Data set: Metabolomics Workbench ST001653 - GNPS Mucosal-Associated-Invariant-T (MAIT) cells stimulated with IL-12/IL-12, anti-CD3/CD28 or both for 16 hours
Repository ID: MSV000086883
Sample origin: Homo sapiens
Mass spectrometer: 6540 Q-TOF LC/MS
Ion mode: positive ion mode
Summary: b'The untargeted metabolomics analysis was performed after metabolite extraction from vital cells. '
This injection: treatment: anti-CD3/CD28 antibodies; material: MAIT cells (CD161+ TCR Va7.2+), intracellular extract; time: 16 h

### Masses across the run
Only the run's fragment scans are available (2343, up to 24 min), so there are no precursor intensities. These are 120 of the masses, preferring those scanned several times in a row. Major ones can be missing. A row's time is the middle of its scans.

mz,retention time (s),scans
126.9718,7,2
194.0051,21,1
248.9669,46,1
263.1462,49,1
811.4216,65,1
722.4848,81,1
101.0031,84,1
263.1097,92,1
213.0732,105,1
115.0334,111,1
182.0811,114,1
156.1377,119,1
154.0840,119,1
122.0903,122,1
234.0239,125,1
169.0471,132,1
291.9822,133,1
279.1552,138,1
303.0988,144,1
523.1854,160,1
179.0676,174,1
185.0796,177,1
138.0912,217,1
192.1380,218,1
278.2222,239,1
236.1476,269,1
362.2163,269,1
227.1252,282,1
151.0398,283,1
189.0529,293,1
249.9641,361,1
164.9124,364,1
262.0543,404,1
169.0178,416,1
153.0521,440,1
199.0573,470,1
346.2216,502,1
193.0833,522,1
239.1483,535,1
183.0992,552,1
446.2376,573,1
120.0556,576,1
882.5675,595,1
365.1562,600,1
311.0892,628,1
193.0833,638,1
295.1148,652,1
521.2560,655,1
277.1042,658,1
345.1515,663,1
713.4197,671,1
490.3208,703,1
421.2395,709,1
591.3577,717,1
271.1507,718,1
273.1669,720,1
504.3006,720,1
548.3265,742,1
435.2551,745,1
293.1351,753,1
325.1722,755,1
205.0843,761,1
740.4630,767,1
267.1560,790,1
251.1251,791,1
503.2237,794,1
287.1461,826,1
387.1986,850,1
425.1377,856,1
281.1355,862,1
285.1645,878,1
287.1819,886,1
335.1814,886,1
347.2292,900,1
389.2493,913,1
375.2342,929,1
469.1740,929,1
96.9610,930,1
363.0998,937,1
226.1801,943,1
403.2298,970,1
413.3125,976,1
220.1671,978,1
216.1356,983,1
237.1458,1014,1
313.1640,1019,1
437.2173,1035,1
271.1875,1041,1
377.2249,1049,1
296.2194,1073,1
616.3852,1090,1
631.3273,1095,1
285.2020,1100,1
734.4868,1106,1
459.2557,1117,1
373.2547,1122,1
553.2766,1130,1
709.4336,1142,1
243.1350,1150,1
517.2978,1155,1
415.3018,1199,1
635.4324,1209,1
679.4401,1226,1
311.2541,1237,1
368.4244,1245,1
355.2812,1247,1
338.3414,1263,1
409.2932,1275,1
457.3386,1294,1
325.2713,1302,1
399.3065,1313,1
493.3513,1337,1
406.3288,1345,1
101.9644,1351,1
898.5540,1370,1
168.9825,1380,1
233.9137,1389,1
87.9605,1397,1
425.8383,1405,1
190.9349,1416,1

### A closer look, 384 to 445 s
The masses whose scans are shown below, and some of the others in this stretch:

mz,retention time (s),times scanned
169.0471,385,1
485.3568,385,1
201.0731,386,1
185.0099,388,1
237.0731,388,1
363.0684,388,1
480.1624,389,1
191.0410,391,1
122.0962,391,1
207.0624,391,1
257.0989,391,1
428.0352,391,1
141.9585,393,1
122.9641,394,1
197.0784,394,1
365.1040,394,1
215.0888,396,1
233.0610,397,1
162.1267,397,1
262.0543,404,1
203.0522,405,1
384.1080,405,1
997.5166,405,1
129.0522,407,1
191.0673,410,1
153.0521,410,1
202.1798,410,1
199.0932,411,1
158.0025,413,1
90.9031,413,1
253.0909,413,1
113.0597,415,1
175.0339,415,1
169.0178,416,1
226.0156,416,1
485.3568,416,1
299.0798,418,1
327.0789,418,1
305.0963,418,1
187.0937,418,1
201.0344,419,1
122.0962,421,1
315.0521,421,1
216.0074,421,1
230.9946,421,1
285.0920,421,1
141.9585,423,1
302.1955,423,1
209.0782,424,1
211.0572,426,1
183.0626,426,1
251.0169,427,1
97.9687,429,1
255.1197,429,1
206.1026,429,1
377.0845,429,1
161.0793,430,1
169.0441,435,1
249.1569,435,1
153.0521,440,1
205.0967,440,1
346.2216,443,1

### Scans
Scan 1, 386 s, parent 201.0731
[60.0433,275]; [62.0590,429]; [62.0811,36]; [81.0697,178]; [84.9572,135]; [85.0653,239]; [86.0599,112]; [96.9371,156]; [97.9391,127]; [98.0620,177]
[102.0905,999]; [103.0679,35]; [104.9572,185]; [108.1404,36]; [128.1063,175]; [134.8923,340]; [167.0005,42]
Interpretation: Tentative composition C7H14NaO5+. Much of the strong signal is not assigned to this ion.

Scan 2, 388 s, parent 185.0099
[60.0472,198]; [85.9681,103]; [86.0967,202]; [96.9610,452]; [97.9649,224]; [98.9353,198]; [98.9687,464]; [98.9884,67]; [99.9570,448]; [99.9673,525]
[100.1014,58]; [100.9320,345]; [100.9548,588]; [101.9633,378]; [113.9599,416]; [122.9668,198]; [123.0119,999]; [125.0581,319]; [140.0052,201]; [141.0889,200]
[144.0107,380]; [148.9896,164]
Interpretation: Neutral losses: 2 H2O to 148.9896. No confident formula. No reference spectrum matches.

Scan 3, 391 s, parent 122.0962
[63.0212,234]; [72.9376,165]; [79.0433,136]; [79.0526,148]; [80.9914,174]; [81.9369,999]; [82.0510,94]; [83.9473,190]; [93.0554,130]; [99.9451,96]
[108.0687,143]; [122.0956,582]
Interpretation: Tentative composition C8H12N+. Much of the strong signal is not assigned to this ion.

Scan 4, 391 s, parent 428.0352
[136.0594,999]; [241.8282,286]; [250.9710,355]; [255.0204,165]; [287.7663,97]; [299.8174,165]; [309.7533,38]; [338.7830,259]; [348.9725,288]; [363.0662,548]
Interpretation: Tentative composition C10H16N5O10P2+. Class: Purine nucleotides.
Fragment ions: m/z 136.0594 C4H10NO4+; m/z 348.9725 C8H7N4O8P2+
Candidates for C10H15N5O10P2 [M+H]+, with the chance of each: Adenosine 3',5'-diphosphate, Nc1ncnc2c1ncn2C1OC(COP(=O)(O)O)C(OP(=O)(O)O)C1O (16%); Adenosine 5'-diphosphate, Nc1ncnc2c1ncn2C1OC(COP(=O)(O)OP(=O)(O)O)C(O)C1O (4%); adenosine-2'-5'-diphosphate, Nc1ncnc2c1ncn2C1OC(COP(=O)(O)O)C(O)C1OP(=O)(O)O (4%); none of these (76%)

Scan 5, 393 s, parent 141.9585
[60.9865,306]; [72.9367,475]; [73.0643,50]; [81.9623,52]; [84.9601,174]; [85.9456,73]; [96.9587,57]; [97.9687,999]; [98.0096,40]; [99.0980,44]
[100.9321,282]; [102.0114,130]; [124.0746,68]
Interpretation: Likely inorganic or metal-containing ion.

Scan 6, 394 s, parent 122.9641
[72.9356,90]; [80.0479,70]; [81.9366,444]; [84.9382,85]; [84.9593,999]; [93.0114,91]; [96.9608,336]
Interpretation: Likely inorganic or metal-containing ion.

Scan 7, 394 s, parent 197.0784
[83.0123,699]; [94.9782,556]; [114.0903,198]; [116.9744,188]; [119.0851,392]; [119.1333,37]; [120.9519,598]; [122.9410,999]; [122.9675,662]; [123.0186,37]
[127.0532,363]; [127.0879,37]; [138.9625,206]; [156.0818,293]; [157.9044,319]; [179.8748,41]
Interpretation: By mass alone: 83.0123 C4H3O2+. No confident formula. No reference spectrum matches.

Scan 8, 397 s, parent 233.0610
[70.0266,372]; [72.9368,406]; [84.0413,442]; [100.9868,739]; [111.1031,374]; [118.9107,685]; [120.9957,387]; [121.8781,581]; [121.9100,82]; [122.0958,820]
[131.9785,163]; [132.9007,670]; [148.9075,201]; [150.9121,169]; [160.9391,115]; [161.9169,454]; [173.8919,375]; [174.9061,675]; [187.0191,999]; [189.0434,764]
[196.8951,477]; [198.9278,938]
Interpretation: Neutral losses: C2H6O to 187.0191. No confident formula. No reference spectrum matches.

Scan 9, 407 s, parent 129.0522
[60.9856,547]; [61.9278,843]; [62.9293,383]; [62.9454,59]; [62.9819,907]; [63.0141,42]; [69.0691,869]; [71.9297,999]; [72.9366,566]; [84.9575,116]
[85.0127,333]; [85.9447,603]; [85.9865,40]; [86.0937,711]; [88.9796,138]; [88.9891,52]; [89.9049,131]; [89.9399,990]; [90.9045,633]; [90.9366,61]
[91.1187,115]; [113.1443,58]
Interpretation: Likely inorganic or metal-containing ion. A better scan would help confirm this.

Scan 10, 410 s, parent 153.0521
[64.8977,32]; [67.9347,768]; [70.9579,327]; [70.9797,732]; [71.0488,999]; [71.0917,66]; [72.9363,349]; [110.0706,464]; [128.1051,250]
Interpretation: Tentative composition C6H10NaO3+. Much of the strong signal is not assigned to this ion.

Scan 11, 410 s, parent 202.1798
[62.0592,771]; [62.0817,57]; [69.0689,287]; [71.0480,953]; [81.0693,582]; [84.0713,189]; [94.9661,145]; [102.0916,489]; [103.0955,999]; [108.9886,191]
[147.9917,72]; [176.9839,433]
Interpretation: C11H24NO2+; most likely C11H23NO2 as [M+H]+. No structure assigned.
Fragment ions: m/z 62.0592 C2H8NO+; m/z 69.0689 C5H9+; m/z 71.0480 C4H7O+; m/z 81.0693 C6H9+; m/z 102.0916 C5H12NO+
Candidates for C11H23NO2 [M+H]+, with the chance of each: 4-Hydroxy-1-(2-hydroxyethyl)-2,2,6,6-tetramethylpiperidine, CC1(C)CC(O)CC(C)(C)N1CCO (18%); N-(2-hydroxyethyl)nonanamide, CCCCCCCCC(=O)NCCO (10%); none of these (72%)

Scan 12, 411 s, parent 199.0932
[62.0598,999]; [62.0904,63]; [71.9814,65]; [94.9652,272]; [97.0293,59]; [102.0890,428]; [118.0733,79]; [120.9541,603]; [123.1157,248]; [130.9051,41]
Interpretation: By mass alone: 62.0598 C2H8NO+. No confident formula. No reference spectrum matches.

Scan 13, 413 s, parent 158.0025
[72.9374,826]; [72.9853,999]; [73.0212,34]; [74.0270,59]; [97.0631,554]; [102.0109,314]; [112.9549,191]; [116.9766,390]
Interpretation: Likely inorganic or metal-containing ion.

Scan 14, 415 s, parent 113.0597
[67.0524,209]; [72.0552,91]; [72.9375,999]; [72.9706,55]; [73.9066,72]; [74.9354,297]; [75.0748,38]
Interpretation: C6H9O2+; most likely C6H8O2 as [M+H]+. No structure assigned. Much of the strong signal is not assigned to this ion.

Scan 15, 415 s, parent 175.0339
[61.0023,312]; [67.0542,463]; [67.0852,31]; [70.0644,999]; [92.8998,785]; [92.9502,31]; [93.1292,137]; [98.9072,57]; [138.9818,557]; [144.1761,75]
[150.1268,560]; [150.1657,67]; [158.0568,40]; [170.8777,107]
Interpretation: No confident formula. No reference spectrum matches.

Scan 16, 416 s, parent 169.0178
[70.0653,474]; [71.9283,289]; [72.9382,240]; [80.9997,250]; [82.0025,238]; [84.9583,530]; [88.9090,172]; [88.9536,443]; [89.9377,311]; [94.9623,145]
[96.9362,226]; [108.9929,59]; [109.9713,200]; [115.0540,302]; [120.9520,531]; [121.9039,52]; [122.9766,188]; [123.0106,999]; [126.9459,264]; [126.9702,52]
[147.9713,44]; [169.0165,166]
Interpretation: Neutral losses: C2H6O to 122.9766. No confident formula. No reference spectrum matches.

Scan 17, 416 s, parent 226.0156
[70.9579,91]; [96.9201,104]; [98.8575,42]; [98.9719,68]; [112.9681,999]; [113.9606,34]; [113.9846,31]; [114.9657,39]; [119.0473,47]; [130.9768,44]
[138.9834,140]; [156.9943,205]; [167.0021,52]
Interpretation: Likely inorganic or metal-containing ion. A better scan would help confirm this.

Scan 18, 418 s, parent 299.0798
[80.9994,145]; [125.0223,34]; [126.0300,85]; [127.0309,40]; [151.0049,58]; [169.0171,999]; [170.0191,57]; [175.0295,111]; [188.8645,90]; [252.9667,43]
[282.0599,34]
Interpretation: Ranked ion formulas (unconfirmed): C11H15N4O4S+, score 0.12. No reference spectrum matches.

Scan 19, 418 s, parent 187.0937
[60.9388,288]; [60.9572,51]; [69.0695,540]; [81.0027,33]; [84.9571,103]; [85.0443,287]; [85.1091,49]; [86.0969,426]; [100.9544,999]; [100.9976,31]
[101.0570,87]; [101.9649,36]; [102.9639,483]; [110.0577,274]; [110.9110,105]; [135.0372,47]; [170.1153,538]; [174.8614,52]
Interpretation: No confident formula. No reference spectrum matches.

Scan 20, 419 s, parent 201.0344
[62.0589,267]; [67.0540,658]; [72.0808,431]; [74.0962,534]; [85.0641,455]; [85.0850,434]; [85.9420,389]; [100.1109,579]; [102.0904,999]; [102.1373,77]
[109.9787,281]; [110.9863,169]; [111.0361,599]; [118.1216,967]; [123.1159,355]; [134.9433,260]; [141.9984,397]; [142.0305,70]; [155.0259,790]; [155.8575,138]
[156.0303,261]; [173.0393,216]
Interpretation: Neutral losses: CO to 173.0393. By mass alone: 67.0540 C5H7+. No confident formula. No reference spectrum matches.

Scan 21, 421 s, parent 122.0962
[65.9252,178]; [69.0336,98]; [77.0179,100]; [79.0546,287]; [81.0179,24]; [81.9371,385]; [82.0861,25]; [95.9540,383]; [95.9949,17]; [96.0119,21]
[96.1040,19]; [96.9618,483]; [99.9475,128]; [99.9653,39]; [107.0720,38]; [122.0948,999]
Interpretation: Tentative composition C8H12N+. Much of the strong signal is not assigned to this ion.

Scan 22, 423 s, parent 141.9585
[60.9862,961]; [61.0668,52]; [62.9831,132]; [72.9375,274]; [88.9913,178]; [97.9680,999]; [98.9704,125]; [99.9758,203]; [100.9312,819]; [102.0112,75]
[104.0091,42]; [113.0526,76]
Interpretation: Likely inorganic or metal-containing ion.

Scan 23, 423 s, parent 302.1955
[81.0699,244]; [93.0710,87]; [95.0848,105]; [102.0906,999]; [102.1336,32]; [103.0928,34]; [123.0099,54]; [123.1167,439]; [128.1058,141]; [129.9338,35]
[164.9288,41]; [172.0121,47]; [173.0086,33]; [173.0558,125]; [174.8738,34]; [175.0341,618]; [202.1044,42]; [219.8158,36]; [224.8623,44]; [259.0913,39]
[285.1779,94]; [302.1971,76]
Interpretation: C15H28NO5+; most likely C15H27NO5 as [M+H]+. No structure assigned.
Fragment ions: m/z 81.0699 C6H9+; m/z 95.0848 C7H11+; m/z 102.0906 C5H12NO+; m/z 123.1167 C9H15+; m/z 128.1058 C7H14NO+; m/z 302.1971 C15H28NO5+ precursor

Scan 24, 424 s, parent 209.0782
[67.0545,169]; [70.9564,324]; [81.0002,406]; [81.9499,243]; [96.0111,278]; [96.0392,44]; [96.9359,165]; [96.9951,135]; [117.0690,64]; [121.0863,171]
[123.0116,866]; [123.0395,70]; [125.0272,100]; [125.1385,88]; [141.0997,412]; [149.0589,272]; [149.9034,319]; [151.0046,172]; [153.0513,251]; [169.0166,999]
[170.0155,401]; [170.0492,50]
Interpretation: By mass alone: 121.0863 C5H13O3+, 117.0690 C9H9+, 67.0545 C5H7+. No confident formula. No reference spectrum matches.

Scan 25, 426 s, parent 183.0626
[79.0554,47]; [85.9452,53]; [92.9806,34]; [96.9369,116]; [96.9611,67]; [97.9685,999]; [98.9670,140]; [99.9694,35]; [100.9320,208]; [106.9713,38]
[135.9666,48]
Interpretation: Likely inorganic or metal-containing ion.

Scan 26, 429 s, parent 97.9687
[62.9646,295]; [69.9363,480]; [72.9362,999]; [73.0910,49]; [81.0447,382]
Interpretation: Likely inorganic or metal-containing ion.

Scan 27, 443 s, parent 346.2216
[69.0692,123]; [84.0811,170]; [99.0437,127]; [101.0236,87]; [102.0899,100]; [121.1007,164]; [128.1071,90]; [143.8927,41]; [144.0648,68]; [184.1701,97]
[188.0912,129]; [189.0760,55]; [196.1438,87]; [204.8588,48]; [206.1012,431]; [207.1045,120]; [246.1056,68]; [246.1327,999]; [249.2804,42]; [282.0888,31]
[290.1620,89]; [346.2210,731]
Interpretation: C17H32NO6+; most likely C17H31NO6 as [M+H]+. No structure assigned.
Fragment ions: m/z 69.0692 C5H9+; m/z 84.0811 C5H10N+; m/z 99.0437 C5H7O2+; m/z 101.0236 C4H5O3+; m/z 121.1007 C9H13+; m/z 128.1071 C7H14NO+; m/z 144.0648 C6H10NO3+; m/z 184.1701 C11H22NO+; m/z 188.0912 C8H14NO4+; m/z 189.0760 C8H13O5+; m/z 206.1012 C8H16NO5+; m/z 246.1327 C11H20NO5+; m/z 346.2210 C17H32NO6+ precursor
Candidates for C17H31NO6 [M+H]+, with the chance of each: CC1(C)CC(O)CC(C)(C)N1CCOC(=O)CCC(=O)OCCO (in silico) (16%); COC(=O)CC(OCCN1C(C)(C)CC(O)CC1(C)C)C(=O)OC (5%); none of these (79%)

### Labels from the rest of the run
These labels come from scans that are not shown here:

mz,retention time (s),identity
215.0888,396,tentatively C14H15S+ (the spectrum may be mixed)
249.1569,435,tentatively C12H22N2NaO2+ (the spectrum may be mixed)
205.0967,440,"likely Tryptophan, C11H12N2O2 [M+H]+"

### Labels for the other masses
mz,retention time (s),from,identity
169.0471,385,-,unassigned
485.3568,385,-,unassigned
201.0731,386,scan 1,tentatively C7H14NaO5+ (the spectrum may be mixed)
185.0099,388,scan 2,unassigned
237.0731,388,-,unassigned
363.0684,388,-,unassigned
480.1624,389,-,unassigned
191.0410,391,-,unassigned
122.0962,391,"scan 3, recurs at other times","tentatively C8H12N+ (the spectrum may be mixed) (perhaps background, or a peak's tail)"
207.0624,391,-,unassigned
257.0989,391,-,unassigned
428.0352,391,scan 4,tentatively C10H16N5O10P2+
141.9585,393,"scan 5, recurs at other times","probably an inorganic or metal-containing ion (perhaps background, or a peak's tail)"
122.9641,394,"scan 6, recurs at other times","probably an inorganic or metal-containing ion (perhaps background, or a peak's tail)"
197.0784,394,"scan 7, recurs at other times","unassigned (perhaps background, or a peak's tail)"
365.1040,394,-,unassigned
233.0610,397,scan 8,unassigned
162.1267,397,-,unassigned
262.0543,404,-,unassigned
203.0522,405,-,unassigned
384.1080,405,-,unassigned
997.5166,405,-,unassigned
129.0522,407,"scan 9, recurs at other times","probably an inorganic or metal-containing ion (perhaps background, or a peak's tail)"
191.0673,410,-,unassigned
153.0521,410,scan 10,tentatively C6H10NaO3+ (the spectrum may be mixed)
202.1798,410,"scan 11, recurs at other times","probably C11H23NO2 [M+H]+ (perhaps background, or a peak's tail)"
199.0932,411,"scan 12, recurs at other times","unassigned (perhaps background, or a peak's tail)"
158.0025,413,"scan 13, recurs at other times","probably an inorganic or metal-containing ion (perhaps background, or a peak's tail)"
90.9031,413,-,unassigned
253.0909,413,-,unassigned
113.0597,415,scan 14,probably C6H8O2 [M+H]+ (the spectrum may be mixed)
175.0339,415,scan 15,unassigned
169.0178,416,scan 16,unassigned
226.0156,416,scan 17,probably an inorganic or metal-containing ion
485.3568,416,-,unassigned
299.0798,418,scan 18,unassigned
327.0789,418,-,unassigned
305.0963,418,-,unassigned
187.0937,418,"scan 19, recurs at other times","unassigned (perhaps background, or a peak's tail)"
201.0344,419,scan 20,unassigned
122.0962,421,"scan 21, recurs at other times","tentatively C8H12N+ (the spectrum may be mixed) (perhaps background, or a peak's tail)"
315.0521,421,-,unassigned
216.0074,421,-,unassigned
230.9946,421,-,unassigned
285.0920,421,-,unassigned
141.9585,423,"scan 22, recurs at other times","probably an inorganic or metal-containing ion (perhaps background, or a peak's tail)"
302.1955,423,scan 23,probably C15H27NO5 [M+H]+
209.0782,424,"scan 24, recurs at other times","unassigned (perhaps background, or a peak's tail)"
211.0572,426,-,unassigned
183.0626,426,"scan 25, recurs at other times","probably an inorganic or metal-containing ion (perhaps background, or a peak's tail)"
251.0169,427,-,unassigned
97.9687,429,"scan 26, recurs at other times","probably an inorganic or metal-containing ion (perhaps background, or a peak's tail)"
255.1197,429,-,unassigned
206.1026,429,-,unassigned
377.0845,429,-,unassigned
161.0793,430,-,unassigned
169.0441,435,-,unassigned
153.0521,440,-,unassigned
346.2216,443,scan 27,probably C17H31NO6 [M+H]+